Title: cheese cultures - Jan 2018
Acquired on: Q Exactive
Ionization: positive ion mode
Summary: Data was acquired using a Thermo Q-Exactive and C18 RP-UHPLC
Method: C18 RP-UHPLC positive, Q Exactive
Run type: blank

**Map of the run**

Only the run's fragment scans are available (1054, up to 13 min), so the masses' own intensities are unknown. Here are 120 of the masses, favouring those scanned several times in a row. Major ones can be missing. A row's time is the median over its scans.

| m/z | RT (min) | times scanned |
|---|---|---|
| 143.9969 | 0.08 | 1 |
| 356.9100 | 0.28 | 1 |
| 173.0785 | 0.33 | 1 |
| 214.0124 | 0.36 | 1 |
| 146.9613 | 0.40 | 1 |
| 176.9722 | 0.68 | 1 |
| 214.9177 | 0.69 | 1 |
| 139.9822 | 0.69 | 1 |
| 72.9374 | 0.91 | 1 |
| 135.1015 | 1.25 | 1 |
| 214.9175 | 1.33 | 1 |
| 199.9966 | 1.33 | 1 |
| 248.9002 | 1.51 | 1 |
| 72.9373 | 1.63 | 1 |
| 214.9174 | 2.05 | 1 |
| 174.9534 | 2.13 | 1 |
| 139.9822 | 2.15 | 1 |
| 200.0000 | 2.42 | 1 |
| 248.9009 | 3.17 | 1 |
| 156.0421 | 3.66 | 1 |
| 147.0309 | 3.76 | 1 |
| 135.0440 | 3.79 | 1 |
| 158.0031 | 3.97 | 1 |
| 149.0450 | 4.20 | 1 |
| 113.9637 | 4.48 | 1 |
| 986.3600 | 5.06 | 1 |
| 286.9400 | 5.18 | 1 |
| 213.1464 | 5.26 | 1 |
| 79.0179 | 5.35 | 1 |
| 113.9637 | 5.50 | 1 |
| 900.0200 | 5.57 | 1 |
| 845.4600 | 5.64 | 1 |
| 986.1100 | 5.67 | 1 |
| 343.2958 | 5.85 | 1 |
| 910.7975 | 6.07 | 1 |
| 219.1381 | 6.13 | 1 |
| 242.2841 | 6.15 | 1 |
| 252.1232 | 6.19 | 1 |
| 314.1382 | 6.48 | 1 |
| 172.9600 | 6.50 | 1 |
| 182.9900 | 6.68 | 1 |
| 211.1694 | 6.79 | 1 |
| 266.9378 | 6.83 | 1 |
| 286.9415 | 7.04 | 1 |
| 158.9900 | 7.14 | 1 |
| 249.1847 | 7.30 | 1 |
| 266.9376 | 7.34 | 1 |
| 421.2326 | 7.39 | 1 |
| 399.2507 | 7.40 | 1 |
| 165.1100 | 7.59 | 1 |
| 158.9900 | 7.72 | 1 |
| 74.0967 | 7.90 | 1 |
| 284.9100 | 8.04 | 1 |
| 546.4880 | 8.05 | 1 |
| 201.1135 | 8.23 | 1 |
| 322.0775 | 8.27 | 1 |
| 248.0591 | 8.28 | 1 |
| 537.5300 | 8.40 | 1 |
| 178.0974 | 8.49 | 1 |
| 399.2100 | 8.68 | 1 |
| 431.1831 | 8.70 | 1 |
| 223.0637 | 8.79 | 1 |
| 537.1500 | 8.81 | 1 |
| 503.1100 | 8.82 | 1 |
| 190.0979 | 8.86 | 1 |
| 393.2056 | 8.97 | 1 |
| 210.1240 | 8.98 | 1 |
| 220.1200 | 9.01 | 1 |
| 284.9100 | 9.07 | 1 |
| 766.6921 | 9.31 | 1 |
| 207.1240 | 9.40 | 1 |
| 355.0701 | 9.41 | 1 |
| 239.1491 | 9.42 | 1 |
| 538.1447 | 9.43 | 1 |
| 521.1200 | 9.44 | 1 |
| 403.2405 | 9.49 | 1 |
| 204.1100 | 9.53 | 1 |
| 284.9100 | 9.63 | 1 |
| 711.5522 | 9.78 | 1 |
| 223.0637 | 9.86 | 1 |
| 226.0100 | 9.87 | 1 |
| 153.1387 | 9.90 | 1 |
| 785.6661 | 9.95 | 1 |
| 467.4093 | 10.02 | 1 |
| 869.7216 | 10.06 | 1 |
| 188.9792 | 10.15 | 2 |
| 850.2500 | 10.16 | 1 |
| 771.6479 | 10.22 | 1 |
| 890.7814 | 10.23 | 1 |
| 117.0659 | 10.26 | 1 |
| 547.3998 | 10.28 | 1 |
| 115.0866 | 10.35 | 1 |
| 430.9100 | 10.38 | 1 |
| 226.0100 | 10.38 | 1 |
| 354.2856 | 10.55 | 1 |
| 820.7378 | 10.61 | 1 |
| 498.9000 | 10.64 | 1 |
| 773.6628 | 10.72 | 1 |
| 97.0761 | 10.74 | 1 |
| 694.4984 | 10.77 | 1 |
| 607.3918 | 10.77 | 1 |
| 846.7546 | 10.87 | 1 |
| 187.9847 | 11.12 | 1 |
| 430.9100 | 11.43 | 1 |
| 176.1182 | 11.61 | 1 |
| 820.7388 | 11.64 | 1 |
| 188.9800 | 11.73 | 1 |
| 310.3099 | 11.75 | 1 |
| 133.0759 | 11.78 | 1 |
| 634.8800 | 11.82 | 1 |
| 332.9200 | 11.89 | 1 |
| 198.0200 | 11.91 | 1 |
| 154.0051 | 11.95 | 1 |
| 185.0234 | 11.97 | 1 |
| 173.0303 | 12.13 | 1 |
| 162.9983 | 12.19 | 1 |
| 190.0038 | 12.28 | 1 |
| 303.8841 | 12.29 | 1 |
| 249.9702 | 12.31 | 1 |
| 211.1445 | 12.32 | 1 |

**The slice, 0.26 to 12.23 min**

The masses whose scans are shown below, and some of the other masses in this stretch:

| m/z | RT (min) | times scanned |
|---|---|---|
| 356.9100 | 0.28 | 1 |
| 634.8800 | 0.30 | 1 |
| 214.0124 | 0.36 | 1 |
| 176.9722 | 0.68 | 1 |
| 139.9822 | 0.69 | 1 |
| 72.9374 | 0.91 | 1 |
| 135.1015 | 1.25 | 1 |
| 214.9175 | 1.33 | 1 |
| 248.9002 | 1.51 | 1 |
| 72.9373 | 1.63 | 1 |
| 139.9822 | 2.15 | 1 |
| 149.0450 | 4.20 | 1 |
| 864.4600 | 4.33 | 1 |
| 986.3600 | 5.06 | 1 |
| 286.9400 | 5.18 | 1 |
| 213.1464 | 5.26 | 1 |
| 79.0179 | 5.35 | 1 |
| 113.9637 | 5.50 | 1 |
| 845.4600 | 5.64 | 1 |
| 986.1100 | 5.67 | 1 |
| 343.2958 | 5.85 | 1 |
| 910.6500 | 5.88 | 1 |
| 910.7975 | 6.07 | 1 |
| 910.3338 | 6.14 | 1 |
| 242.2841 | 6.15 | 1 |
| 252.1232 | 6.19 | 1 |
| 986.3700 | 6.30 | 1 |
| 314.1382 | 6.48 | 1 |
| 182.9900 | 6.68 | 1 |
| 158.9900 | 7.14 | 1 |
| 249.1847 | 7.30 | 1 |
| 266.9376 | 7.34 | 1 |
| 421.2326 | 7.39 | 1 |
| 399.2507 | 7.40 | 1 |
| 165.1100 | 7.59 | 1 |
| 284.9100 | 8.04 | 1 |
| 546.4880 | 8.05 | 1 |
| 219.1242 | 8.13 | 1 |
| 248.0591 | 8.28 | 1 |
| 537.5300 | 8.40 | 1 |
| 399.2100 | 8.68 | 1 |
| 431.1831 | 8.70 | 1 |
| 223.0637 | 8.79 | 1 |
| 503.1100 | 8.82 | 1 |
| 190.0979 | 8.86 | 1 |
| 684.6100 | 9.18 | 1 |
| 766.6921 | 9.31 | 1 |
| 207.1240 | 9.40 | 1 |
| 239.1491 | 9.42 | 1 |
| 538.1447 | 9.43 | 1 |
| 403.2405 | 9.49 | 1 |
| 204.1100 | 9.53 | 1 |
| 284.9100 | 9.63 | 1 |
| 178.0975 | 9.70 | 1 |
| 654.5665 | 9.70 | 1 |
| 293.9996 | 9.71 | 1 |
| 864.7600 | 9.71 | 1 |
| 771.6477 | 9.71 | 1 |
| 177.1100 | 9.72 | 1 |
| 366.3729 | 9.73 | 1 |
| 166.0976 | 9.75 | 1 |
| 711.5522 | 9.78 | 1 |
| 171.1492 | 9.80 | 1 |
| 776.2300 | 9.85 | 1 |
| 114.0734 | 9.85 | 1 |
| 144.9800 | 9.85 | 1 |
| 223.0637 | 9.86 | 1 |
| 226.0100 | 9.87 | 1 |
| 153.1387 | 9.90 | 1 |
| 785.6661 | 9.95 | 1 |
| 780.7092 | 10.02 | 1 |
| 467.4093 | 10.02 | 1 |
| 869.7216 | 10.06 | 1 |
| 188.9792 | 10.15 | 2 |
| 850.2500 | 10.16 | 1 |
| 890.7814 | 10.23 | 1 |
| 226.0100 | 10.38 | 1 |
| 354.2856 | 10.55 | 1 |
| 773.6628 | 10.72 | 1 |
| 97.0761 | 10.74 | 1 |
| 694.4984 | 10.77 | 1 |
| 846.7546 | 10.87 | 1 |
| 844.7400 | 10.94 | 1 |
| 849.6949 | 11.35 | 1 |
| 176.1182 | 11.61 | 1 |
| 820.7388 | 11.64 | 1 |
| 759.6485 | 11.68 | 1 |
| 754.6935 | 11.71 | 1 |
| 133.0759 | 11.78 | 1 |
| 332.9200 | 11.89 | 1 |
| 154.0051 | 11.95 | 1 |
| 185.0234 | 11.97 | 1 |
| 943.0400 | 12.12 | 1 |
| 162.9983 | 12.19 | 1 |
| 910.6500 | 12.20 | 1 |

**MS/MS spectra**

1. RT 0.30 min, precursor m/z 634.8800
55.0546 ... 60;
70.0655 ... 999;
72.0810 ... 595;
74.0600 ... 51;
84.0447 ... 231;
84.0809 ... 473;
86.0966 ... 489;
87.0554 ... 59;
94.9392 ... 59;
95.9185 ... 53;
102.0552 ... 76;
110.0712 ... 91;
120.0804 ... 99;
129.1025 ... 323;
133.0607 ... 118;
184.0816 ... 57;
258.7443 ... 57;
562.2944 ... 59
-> Low-mass fragments fit 129.1025 C6H13N2O+, 120.0804 C8H10N+, 110.0712 C5H8N3+, 102.0552 C4H8NO2+, 87.0554 C3H7N2O+, 86.0966 C5H12N+, 84.0809 C5H10N+, 84.0447 C4H6NO+, 74.0600 C3H8NO+, 72.0810 C4H10N+, 70.0655 C4H8N+, 55.0546 C4H7+. Often a marker: 86.0966 (leucine or isoleucine immonium), 84.0809 (lysine or pipecolate immonium), 84.0447 (glutamate or glutamine fragment); isomers are possible.

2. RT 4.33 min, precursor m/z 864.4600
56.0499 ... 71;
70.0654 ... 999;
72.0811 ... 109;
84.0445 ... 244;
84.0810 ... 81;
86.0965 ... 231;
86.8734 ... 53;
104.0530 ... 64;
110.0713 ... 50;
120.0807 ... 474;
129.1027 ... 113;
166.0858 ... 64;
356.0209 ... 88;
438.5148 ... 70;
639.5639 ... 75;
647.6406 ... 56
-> Low-mass fragments fit 129.1027 C6H13N2O+, 120.0807 C8H10N+, 86.0965 C5H12N+, 84.0810 C5H10N+, 84.0445 C4H6NO+, 72.0811 C4H10N+, 70.0654 C4H8N+, 56.0499 C3H6N+. Often a marker: 120.0807 (phenylalanine immonium), 86.0965 (leucine or isoleucine immonium), 84.0445 (glutamate or glutamine fragment); isomers are possible.

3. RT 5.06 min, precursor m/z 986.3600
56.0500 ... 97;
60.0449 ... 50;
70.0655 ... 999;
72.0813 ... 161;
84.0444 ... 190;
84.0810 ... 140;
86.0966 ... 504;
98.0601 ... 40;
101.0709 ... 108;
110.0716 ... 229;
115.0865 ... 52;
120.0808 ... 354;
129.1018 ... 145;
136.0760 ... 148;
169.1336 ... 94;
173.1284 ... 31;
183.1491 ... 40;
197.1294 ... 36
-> Low-mass fragments fit 169.1336 C9H17N2O+, 136.0760 C8H10NO+, 120.0808 C8H10N+, 115.0865 C5H11N2O+, 110.0716 C5H8N3+, 101.0709 C4H9N2O+, 86.0966 C5H12N+, 84.0810 C5H10N+, 84.0444 C4H6NO+, 72.0813 C4H10N+, 70.0655 C4H8N+, 56.0500 C3H6N+. Often a marker: 120.0808 (phenylalanine immonium), 110.0716 (histidine immonium), 86.0966 (leucine or isoleucine immonium); isomers are possible.

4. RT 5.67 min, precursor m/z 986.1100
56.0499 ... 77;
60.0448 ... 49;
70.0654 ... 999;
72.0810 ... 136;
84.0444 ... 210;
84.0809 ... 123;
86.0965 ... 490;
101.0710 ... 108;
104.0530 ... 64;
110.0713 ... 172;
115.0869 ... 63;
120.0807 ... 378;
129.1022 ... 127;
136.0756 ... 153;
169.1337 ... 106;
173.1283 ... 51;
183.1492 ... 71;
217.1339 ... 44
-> Low-mass fragments fit 173.1283 C8H17N2O2+, 169.1337 C9H17N2O+, 136.0756 C8H10NO+, 129.1022 C6H13N2O+, 120.0807 C8H10N+, 115.0869 C5H11N2O+, 110.0713 C5H8N3+, 101.0710 C4H9N2O+, 86.0965 C5H12N+, 84.0809 C5H10N+, 84.0444 C4H6NO+, 72.0810 C4H10N+, 70.0654 C4H8N+, 56.0499 C3H6N+. Often a marker: 136.0756 (tyrosine immonium), 120.0807 (phenylalanine immonium), 110.0713 (histidine immonium); isomers are possible.

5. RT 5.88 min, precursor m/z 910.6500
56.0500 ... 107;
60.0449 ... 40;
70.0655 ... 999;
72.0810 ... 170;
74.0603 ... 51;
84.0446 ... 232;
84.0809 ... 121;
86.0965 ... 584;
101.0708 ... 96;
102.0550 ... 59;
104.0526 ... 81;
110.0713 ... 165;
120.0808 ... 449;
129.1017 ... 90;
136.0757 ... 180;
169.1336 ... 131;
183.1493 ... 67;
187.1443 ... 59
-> Low-mass fragments fit 169.1336 C9H17N2O+, 136.0757 C8H10NO+, 120.0808 C8H10N+, 110.0713 C5H8N3+, 102.0550 C4H8NO2+, 101.0708 C4H9N2O+, 86.0965 C5H12N+, 84.0809 C5H10N+, 84.0446 C4H6NO+, 74.0603 C3H8NO+, 72.0810 C4H10N+, 70.0655 C4H8N+, 56.0500 C3H6N+. Often a marker: 136.0757 (tyrosine immonium), 120.0808 (phenylalanine immonium), 110.0713 (histidine immonium); isomers are possible.

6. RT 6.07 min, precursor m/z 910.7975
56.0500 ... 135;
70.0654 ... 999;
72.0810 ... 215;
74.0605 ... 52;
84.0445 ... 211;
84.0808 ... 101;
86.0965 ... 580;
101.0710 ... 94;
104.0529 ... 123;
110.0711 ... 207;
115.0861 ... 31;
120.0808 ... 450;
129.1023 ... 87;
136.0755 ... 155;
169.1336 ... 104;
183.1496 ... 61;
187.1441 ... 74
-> Low-mass fragments fit 169.1336 C9H17N2O+, 136.0755 C8H10NO+, 129.1023 C6H13N2O+, 120.0808 C8H10N+, 110.0711 C5H8N3+, 101.0710 C4H9N2O+, 86.0965 C5H12N+, 84.0808 C5H10N+, 84.0445 C4H6NO+, 74.0605 C3H8NO+, 72.0810 C4H10N+, 70.0654 C4H8N+, 56.0500 C3H6N+. Often a marker: 136.0755 (tyrosine immonium), 120.0808 (phenylalanine immonium), 110.0711 (histidine immonium); isomers are possible.

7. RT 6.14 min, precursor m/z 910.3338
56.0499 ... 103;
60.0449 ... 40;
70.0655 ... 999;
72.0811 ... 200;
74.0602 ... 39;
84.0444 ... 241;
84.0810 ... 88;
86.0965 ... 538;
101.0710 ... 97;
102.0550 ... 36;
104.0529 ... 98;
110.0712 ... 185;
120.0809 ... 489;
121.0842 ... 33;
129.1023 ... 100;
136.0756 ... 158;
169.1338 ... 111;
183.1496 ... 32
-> Low-mass fragments fit 169.1338 C9H17N2O+, 136.0756 C8H10NO+, 129.1023 C6H13N2O+, 120.0809 C8H10N+, 110.0712 C5H8N3+, 101.0710 C4H9N2O+, 86.0965 C5H12N+, 84.0810 C5H10N+, 84.0444 C4H6NO+, 72.0811 C4H10N+, 70.0655 C4H8N+, 56.0499 C3H6N+. Often a marker: 136.0756 (tyrosine immonium), 120.0809 (phenylalanine immonium), 110.0712 (histidine immonium); isomers are possible.

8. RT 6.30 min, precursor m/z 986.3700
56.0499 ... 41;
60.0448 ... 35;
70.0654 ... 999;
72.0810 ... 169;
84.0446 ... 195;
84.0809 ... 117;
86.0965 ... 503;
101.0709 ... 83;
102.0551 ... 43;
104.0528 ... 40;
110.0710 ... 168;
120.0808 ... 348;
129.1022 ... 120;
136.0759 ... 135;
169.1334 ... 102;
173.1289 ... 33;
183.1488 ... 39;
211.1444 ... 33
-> Low-mass fragments fit 169.1334 C9H17N2O+, 136.0759 C8H10NO+, 129.1022 C6H13N2O+, 120.0808 C8H10N+, 110.0710 C5H8N3+, 101.0709 C4H9N2O+, 86.0965 C5H12N+, 84.0809 C5H10N+, 84.0446 C4H6NO+, 72.0810 C4H10N+, 70.0654 C4H8N+. Often a marker: 120.0808 (phenylalanine immonium), 110.0710 (histidine immonium), 86.0965 (leucine or isoleucine immonium); isomers are possible.

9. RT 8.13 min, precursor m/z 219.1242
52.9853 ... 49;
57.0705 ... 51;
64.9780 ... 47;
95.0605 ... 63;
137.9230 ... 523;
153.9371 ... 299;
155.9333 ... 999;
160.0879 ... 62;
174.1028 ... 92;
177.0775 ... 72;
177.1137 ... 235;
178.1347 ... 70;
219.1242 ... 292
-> Losses from the precursor: C2H2O to 177.1137. Low-mass fragments fit 174.1028 C10H12N3+, 95.0605 C5H7N2+.

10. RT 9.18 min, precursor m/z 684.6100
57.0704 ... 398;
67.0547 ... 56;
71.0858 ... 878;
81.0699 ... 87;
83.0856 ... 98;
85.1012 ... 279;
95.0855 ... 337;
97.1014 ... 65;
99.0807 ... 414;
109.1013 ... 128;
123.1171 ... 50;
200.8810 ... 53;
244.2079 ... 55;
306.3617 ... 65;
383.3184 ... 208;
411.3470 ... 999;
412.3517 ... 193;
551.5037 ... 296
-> Low-mass fragments fit 123.1171 C9H15+, 109.1013 C8H13+, 99.0807 C6H11O+, 97.1014 C7H13+, 95.0855 C7H11+, 85.1012 C6H13+, 83.0856 C6H11+, 81.0699 C6H9+, 71.0858 C5H11+, 67.0547 C5H7+, 57.0704 C4H9+.

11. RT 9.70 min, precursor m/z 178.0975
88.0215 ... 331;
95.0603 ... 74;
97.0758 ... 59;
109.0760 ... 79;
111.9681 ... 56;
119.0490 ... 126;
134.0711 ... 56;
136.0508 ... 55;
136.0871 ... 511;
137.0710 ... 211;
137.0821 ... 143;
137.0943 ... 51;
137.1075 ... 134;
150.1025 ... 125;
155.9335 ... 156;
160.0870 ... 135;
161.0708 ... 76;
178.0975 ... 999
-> Composition C9H12N3O+; not identified further. This scan alone may not settle the call. Estimated probability 0.91.
Peak formulas, by exact mass:
m/z 178.0975 precursor
m/z 161.0708 C9H9N2O+
m/z 160.0870 C9H10N3+
m/z 150.1025 C8H12N3+
m/z 137.0710 C7H9N2O+
m/z 136.0871 C7H10N3+
m/z 136.0508 C6H6N3O+
m/z 134.0711 C7H8N3+
m/z 119.0490 C8H7O+
m/z 109.0760 C6H9N2+
m/z 97.0758 C5H9N2+
m/z 95.0603 C5H7N2+

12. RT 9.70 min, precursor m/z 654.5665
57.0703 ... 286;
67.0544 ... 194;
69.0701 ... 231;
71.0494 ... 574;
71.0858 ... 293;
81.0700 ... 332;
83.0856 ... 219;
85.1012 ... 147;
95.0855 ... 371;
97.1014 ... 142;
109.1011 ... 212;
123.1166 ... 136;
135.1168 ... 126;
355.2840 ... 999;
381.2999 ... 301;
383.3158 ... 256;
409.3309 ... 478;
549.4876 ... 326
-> Ion formula probably C39H76NO6+.
Peak formulas, by exact mass:
m/z 549.4876 C35H65O4+
m/z 409.3309 C25H45O4+
m/z 383.3158 C23H43O4+
m/z 381.2999 C23H41O4+
m/z 355.2840 C21H39O4+
m/z 135.1168 C10H15+
m/z 123.1166 C9H15+
m/z 109.1011 C8H13+
m/z 97.1014 C7H13+
m/z 95.0855 C7H11+
m/z 85.1012 C6H13+
m/z 83.0856 C6H11+
m/z 81.0700 C6H9+
m/z 71.0858 C5H11+
m/z 71.0494 C4H7O+
m/z 69.0701 C5H9+
m/z 67.0544 C5H7+
m/z 57.0703 C4H9+

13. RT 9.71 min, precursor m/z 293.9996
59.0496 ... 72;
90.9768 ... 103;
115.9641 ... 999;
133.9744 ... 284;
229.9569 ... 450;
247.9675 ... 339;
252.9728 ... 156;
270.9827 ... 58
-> Reads as inorganic or metal-containing ion. Estimated probability 0.80.

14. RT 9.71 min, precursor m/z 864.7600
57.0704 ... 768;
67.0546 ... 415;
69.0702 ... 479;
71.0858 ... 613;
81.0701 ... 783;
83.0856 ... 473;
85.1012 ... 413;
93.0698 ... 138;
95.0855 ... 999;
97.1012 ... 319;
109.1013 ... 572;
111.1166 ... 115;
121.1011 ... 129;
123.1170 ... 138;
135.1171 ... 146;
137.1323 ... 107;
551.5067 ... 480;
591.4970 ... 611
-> Low-mass fragments fit 137.1323 C10H17+, 135.1171 C10H15+, 123.1170 C9H15+, 121.1011 C9H13+, 111.1166 C8H15+, 109.1013 C8H13+, 97.1012 C7H13+, 95.0855 C7H11+, 93.0698 C7H9+, 85.1012 C6H13+, 83.0856 C6H11+, 81.0701 C6H9+, 71.0858 C5H11+, 69.0702 C5H9+, 67.0546 C5H7+, 57.0704 C4H9+.

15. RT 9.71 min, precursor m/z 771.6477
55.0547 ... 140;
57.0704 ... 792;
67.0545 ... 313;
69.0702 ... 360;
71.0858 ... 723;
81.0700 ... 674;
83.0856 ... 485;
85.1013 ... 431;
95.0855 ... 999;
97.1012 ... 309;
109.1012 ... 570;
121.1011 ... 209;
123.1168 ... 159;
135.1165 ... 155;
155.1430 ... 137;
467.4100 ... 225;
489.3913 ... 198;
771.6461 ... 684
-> C47H88NaO6+; most likely C47H88O6 as [M+Na]+. No structure assigned. Estimated probability 0.78. Class: Glycerolipids.
Peak formulas, by exact mass:
m/z 771.6461 precursor
m/z 489.3913 C29H54NaO4+
m/z 467.4100 C29H55O4+
m/z 155.1430 C10H19O+
m/z 135.1165 C10H15+
m/z 123.1168 C9H15+
m/z 121.1011 C9H13+
m/z 109.1012 C8H13+
m/z 97.1012 C7H13+
m/z 95.0855 C7H11+
m/z 85.1013 C6H13+
m/z 83.0856 C6H11+
m/z 81.0700 C6H9+
m/z 71.0858 C5H11+
m/z 69.0702 C5H9+
m/z 67.0545 C5H7+
m/z 57.0704 C4H9+
m/z 55.0547 C4H7+

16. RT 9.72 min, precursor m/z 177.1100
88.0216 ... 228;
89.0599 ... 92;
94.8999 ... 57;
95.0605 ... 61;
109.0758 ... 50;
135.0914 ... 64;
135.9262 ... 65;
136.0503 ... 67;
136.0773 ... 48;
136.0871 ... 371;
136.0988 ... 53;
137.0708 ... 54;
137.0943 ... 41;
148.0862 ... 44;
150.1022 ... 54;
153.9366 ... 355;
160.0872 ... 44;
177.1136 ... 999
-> Low-mass fragments fit 109.0758 C6H9N2+, 95.0605 C5H7N2+.

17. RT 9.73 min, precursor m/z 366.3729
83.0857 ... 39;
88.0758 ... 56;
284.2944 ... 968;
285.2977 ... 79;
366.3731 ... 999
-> [M+H]+ of C24H47NO; probably N-cyclohexyloctadecanamide, CCCCCCCCCCCCCCCCCC(=O)NC1CCCCC1 or a near isomer. Estimated probability 0.78. Class: Fatty Acyls.
Peak formulas, by exact mass:
m/z 366.3731 precursor
m/z 284.2944 C18H38NO+
m/z 88.0758 C4H10NO+
m/z 83.0857 C6H11+

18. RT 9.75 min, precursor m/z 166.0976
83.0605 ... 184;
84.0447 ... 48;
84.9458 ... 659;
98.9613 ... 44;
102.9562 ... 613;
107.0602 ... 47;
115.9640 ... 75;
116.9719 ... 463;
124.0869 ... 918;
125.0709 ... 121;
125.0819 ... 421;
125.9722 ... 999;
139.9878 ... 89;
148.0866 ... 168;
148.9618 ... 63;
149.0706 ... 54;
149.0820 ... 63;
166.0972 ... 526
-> C8H12N3O+; most likely C8H11N3O as [M+H]+. No structure assigned. Much of the strong signal is not assigned to this ion.

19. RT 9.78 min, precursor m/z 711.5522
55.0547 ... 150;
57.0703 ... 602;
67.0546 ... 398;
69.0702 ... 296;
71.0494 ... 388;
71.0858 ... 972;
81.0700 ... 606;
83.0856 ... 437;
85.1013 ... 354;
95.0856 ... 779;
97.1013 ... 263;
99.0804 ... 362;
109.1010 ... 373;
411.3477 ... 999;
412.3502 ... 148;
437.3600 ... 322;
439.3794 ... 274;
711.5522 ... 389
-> C43H76NaO6+; most likely C43H76O6 as [M+Na]+. No structure assigned. Estimated probability 0.83. Class: Glycerolipids.
Peak formulas, by exact mass:
m/z 711.5522 precursor
m/z 439.3794 C27H51O4+
m/z 437.3600 C25H50NaO4+
m/z 411.3477 C25H47O4+
m/z 109.1010 C8H13+
m/z 99.0804 C6H11O+
m/z 97.1013 C7H13+
m/z 95.0856 C7H11+
m/z 85.1013 C6H13+
m/z 83.0856 C6H11+
m/z 81.0700 C6H9+
m/z 71.0858 C5H11+
m/z 71.0494 C4H7O+
m/z 69.0702 C5H9+
m/z 67.0546 C5H7+
m/z 57.0703 C4H9+
m/z 55.0547 C4H7+

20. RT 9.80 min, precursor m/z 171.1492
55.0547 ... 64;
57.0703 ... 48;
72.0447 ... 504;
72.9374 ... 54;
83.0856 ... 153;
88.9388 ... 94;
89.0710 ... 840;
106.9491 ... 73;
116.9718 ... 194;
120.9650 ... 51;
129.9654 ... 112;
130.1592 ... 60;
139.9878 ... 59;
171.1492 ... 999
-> Tentatively 3-Cyclohexyl-1,1-dimethylurea, CN(C)C(=O)NC1CCCCC1 (C9H18N2O, [M+H]+). Estimated probability 0.53.
Peak formulas, by exact mass:
m/z 171.1492 precursor
m/z 89.0710 C3H9N2O+
m/z 83.0856 C6H11+
m/z 72.0447 C3H6NO+
m/z 57.0703 C4H9+
m/z 55.0547 C4H7+
Structure candidates for C9H18N2O [M+H]+, most likely first:
3-Cyclohexyl-1,1-dimethylurea, CN(C)C(=O)NC1CCCCC1, p=53%
other, p=47%

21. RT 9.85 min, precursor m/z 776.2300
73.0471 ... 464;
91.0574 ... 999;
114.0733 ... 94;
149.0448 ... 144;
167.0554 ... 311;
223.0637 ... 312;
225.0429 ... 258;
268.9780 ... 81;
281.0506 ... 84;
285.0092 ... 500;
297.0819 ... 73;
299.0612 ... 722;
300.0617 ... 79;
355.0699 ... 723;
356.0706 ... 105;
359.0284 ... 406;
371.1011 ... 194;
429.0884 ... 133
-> Reads as siloxane background ion. Estimated probability 0.95.

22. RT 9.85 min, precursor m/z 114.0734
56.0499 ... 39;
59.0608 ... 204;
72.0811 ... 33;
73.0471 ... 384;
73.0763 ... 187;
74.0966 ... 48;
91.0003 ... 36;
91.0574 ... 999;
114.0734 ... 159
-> No confident match or formula.

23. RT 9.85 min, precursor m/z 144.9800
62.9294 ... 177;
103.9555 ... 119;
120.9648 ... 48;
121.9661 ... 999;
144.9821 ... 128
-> Reads as inorganic or metal-containing ion. This scan alone may not settle the call. Estimated probability 0.72.

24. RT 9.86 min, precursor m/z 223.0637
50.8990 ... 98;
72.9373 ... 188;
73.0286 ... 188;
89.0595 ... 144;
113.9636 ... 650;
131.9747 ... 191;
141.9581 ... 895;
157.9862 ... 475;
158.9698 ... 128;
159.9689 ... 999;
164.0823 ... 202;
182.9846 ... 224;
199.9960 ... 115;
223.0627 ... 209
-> Probably not a sample metabolite as such: iron adduct ion, FeC8H18NONa+. Estimated probability 0.70.

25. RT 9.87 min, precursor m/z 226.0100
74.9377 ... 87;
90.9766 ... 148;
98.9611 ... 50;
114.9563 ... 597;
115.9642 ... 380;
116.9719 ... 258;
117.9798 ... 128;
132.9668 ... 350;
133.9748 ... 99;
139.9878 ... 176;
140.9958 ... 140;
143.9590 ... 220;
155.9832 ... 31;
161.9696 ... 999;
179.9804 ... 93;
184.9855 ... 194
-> Reads as inorganic or metal-containing ion. Estimated probability 0.80.

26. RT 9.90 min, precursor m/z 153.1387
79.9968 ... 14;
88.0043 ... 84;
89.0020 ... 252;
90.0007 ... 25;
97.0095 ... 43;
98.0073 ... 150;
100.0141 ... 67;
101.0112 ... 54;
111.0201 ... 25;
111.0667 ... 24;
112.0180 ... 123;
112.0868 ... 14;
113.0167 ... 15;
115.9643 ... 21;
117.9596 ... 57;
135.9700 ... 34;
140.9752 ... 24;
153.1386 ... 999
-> Composition C9H17N2+; not identified further. Another ion of the same compound would help confirm this.

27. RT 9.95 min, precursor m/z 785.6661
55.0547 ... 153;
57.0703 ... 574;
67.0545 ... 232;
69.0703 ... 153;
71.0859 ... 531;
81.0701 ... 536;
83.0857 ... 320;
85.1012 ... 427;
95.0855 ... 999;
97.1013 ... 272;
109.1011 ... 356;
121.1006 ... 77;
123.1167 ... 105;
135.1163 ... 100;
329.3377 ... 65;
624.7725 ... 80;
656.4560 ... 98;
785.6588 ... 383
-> C48H90NaO6+; most likely C48H90O6 as [M+Na]+. No structure assigned. Estimated probability 0.89. Class: Glycerolipids.
Peak formulas, by exact mass:
m/z 785.6588 precursor
m/z 135.1163 C10H15+
m/z 123.1167 C9H15+
m/z 121.1006 C9H13+
m/z 109.1011 C8H13+
m/z 97.1013 C7H13+
m/z 95.0855 C7H11+
m/z 85.1012 C6H13+
m/z 83.0857 C6H11+
m/z 81.0701 C6H9+
m/z 71.0859 C5H11+
m/z 69.0703 C5H9+
m/z 67.0545 C5H7+
m/z 57.0703 C4H9+
m/z 55.0547 C4H7+

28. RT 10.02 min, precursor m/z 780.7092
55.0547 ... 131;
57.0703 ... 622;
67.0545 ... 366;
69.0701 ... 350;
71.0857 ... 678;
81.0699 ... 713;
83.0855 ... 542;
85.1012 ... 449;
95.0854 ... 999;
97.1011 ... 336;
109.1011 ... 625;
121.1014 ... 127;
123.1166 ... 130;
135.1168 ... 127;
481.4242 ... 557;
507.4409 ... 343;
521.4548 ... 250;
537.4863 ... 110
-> Comes out with scan 27, and the two masses fit one molecule, C48H90O6, as [M+Na]+ there and [M+NH4]+ here. [M+NH4]+ of TG 45:1, C48H90O6 (rule-based lipid annotation). Only the total of carbons and double bonds is known.
Peak formulas, by exact mass:
m/z 537.4863 C34H65O4+
m/z 521.4548 C33H61O4+
m/z 507.4409 C32H59O4+
m/z 481.4242 C30H57O4+
m/z 135.1168 C10H15+
m/z 123.1166 C9H15+
m/z 121.1014 C9H13+
m/z 109.1011 C8H13+
m/z 97.1011 C7H13+
m/z 95.0854 C7H11+
m/z 85.1012 C6H13+
m/z 83.0855 C6H11+
m/z 81.0699 C6H9+
m/z 71.0857 C5H11+
m/z 69.0701 C5H9+
m/z 67.0545 C5H7+
m/z 57.0703 C4H9+
m/z 55.0547 C4H7+

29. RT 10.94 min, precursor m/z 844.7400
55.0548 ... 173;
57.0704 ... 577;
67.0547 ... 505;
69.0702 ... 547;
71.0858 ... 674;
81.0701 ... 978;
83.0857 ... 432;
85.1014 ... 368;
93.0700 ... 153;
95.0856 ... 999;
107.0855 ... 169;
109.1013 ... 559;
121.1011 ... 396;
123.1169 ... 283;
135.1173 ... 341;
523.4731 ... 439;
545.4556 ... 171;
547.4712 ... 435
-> C53H98NO6+; most likely C53H94O6 as [M+NH4]+. No structure assigned. Estimated probability 0.88.
Peak formulas, by exact mass:
m/z 547.4712 C35H63O4+
m/z 545.4556 C35H61O4+
m/z 523.4731 C33H63O4+
m/z 135.1173 C10H15+
m/z 123.1169 C9H15+
m/z 121.1011 C9H13+
m/z 109.1013 C8H13+
m/z 107.0855 C8H11+
m/z 95.0856 C7H11+
m/z 93.0700 C7H9+
m/z 85.1014 C6H13+
m/z 83.0857 C6H11+
m/z 81.0701 C6H9+
m/z 71.0858 C5H11+
m/z 69.0702 C5H9+
m/z 67.0547 C5H7+
m/z 57.0704 C4H9+
m/z 55.0548 C4H7+

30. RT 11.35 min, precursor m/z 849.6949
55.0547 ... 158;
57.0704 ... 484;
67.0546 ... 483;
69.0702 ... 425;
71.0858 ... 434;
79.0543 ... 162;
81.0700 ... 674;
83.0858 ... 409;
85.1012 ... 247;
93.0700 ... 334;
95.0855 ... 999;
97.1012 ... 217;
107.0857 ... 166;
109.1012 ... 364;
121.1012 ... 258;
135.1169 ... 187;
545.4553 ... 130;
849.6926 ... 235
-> Ion formula probably C53H94NaO6+. Estimated probability 0.63.
Peak formulas, by exact mass:
m/z 849.6926 precursor
m/z 135.1169 C10H15+
m/z 121.1012 C9H13+
m/z 109.1012 C8H13+
m/z 107.0857 C8H11+
m/z 97.1012 C7H13+
m/z 95.0855 C7H11+
m/z 93.0700 C7H9+
m/z 85.1012 C6H13+
m/z 83.0858 C6H11+
m/z 81.0700 C6H9+
m/z 79.0543 C6H7+
m/z 71.0858 C5H11+
m/z 69.0702 C5H9+
m/z 67.0546 C5H7+
m/z 57.0704 C4H9+
m/z 55.0547 C4H7+

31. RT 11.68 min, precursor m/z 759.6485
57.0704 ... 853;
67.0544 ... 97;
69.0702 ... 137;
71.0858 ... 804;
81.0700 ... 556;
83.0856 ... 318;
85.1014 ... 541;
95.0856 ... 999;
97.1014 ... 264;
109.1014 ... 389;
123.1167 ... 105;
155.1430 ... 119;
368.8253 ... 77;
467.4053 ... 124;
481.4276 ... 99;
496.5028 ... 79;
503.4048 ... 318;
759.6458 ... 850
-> Ion formula probably C46H88NaO6+.
Peak formulas, by exact mass:
m/z 759.6458 precursor
m/z 155.1430 C10H19O+
m/z 123.1167 C9H15+
m/z 109.1014 C8H13+
m/z 97.1014 C7H13+
m/z 95.0856 C7H11+
m/z 85.1014 C6H13+
m/z 83.0856 C6H11+
m/z 81.0700 C6H9+
m/z 71.0858 C5H11+
m/z 69.0702 C5H9+
m/z 67.0544 C5H7+
m/z 57.0704 C4H9+

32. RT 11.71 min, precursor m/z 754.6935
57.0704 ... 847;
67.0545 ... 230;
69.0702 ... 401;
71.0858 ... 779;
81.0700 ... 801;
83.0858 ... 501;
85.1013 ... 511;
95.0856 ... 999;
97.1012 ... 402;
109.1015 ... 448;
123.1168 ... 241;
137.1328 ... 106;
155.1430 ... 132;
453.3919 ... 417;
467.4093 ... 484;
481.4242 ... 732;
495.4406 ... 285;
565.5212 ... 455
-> triacylglycerol; TG 43:0; C46H88O6; [M+NH4]+. Only the total of carbons and double bonds is known.
Peak formulas, by exact mass:
m/z 565.5212 C36H69O4+
m/z 495.4406 C31H59O4+
m/z 481.4242 C30H57O4+
m/z 467.4093 C29H55O4+
m/z 155.1430 C10H19O+
m/z 137.1328 C10H17+
m/z 123.1168 C9H15+
m/z 109.1015 C8H13+
m/z 97.1012 C7H13+
m/z 95.0856 C7H11+
m/z 85.1013 C6H13+
m/z 83.0858 C6H11+
m/z 81.0700 C6H9+
m/z 71.0858 C5H11+
m/z 69.0702 C5H9+
m/z 67.0545 C5H7+
m/z 57.0704 C4H9+

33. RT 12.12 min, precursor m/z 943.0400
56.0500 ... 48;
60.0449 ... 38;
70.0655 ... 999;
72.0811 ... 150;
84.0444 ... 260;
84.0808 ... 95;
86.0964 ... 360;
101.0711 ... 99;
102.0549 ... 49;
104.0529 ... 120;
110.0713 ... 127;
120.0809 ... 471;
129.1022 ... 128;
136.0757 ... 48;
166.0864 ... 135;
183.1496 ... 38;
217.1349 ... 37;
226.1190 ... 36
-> Low-mass fragments fit 166.0864 C9H12NO2+, 129.1022 C6H13N2O+, 120.0809 C8H10N+, 110.0713 C5H8N3+, 101.0711 C4H9N2O+, 86.0964 C5H12N+, 84.0808 C5H10N+, 84.0444 C4H6NO+, 72.0811 C4H10N+, 70.0655 C4H8N+. Often a marker: 120.0809 (phenylalanine immonium), 86.0964 (leucine or isoleucine immonium), 84.0444 (glutamate or glutamine fragment); isomers are possible.

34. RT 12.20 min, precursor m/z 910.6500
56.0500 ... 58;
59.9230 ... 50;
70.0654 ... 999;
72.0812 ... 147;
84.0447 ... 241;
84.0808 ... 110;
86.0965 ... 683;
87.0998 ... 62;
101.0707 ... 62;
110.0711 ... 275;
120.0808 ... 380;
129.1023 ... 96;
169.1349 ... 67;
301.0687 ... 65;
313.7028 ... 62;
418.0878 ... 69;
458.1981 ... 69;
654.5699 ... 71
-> Low-mass fragments fit 129.1023 C6H13N2O+, 120.0808 C8H10N+, 110.0711 C5H8N3+, 101.0707 C4H9N2O+, 86.0965 C5H12N+, 84.0808 C5H10N+, 84.0447 C4H6NO+, 72.0812 C4H10N+, 70.0654 C4H8N+, 56.0500 C3H6N+. Often a marker: 120.0808 (phenylalanine immonium), 110.0711 (histidine immonium), 86.0965 (leucine or isoleucine immonium); isomers are possible.

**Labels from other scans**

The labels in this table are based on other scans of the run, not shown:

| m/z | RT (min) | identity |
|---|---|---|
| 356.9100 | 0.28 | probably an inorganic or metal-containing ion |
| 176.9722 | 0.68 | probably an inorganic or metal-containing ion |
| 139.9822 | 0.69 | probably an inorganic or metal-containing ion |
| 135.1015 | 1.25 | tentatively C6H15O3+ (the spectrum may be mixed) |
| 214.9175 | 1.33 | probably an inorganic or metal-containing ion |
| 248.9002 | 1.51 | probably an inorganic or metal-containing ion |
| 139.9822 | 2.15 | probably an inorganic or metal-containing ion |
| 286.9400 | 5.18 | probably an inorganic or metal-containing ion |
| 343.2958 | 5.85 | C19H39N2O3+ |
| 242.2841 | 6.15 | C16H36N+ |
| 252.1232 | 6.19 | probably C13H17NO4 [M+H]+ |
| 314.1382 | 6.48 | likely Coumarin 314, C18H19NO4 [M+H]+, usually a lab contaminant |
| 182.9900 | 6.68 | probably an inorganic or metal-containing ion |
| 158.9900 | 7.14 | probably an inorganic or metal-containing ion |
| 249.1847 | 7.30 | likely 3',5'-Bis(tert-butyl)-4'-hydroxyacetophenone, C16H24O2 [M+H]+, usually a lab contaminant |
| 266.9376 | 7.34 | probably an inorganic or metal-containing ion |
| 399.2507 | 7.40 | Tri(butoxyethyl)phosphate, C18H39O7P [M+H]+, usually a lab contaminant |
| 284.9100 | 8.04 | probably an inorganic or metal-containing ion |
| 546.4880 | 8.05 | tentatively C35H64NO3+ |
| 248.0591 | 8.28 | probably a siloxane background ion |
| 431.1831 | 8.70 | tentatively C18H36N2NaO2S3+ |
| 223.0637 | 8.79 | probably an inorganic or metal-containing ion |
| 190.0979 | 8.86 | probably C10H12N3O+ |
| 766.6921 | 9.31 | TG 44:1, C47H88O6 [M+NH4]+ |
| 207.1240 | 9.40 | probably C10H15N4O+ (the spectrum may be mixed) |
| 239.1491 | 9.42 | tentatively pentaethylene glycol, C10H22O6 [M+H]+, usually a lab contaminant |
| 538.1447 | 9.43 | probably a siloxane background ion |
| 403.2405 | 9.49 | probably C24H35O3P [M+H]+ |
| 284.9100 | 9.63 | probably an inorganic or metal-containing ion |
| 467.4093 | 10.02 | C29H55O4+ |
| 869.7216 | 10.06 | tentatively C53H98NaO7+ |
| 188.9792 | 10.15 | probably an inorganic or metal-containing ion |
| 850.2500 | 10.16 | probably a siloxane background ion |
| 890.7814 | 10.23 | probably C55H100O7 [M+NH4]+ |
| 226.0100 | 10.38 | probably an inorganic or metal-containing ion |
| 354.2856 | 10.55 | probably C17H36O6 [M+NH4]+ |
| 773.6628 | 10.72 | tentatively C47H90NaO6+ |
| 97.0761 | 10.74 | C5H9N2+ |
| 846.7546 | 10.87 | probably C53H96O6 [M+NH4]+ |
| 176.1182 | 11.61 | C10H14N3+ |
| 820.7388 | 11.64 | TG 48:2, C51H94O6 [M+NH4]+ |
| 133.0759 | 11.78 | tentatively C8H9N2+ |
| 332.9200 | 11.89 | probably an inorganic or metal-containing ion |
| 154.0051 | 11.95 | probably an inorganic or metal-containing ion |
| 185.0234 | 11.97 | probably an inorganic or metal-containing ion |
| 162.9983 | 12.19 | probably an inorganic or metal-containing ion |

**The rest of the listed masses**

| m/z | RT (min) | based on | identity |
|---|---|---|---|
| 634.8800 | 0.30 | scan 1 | unassigned |
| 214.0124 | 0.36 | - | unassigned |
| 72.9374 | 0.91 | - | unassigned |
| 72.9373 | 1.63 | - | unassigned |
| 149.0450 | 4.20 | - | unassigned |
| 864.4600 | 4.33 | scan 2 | unassigned |
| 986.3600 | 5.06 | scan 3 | unassigned |
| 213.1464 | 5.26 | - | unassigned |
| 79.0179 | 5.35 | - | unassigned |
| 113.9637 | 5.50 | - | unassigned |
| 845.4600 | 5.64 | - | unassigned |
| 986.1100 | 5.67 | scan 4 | unassigned |
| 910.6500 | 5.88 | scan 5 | unassigned |
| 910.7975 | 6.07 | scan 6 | unassigned |
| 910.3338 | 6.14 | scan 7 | unassigned |
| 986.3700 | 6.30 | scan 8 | unassigned |
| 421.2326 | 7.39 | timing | probably [M+Na]+ of the molecule that gives 399.2507 (Tri(butoxyethyl)phosphate), usually a lab contaminant |
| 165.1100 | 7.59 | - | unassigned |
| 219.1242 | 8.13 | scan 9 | unassigned |
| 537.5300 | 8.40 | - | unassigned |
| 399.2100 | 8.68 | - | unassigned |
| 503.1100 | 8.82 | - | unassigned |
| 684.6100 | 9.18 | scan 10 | unassigned |
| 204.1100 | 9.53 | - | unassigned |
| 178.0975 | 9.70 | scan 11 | probably C9H12N3O+ |
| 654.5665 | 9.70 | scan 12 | tentatively C39H76NO6+ |
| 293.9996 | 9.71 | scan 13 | probably an inorganic or metal-containing ion |
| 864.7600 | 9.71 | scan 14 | unassigned |
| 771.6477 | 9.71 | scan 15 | probably C47H88O6 [M+Na]+ |
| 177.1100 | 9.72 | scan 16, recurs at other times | unassigned (perhaps background, or a peak's tail) |
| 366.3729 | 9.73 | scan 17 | likely N-cyclohexyloctadecanamide or an isomer, C24H47NO [M+H]+, usually a lab contaminant |
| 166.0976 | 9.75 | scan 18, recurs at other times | probably C8H11N3O [M+H]+ (the spectrum may be mixed) (perhaps background, or a peak's tail) |
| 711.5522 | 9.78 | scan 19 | probably C43H76O6 [M+Na]+ |
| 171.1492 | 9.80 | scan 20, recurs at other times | tentatively 3-Cyclohexyl-1,1-dimethylurea, C9H18N2O [M+H]+ (perhaps background, or a peak's tail) |
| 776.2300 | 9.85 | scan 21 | probably a siloxane background ion |
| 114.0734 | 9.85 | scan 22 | unassigned |
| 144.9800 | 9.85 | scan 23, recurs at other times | probably an inorganic or metal-containing ion (perhaps background, or a peak's tail) |
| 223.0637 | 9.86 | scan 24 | probably an iron adduct ion |
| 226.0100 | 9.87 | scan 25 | probably an inorganic or metal-containing ion |
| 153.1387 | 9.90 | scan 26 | probably C9H17N2+ |
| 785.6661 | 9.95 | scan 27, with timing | probably [M+Na]+ of the molecule that gives 780.7092 (TG 45:1) |
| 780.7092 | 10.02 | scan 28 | TG 45:1, C48H90O6 [M+NH4]+ |
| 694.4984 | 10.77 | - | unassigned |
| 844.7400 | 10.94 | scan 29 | probably C53H94O6 [M+NH4]+ |
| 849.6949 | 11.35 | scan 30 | tentatively C53H94NaO6+ |
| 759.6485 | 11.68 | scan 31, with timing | probably [M+Na]+ of the molecule that gives 754.6935 (TG 43:0) |
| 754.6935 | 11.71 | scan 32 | TG 43:0, C46H88O6 [M+NH4]+ |
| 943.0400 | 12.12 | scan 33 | unassigned |
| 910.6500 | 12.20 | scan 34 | unassigned |

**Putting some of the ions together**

- At 7.40 min, 2 masses probably come from one molecule, Tri(butoxyethyl)phosphate (C18H39O7P), usually a lab contaminant: 399.2507 [M+H]+ and 421.2326 [M+Na]+.
- At 10.02 min, 2 masses probably come from one molecule, TG 45:1 (C48H90O6): 780.7092 [M+NH4]+ and 785.6661 [M+Na]+.
- At 11.71 min, 2 masses probably come from one molecule, TG 43:0 (C46H88O6): 754.6935 [M+NH4]+ and 759.6485 [M+Na]+.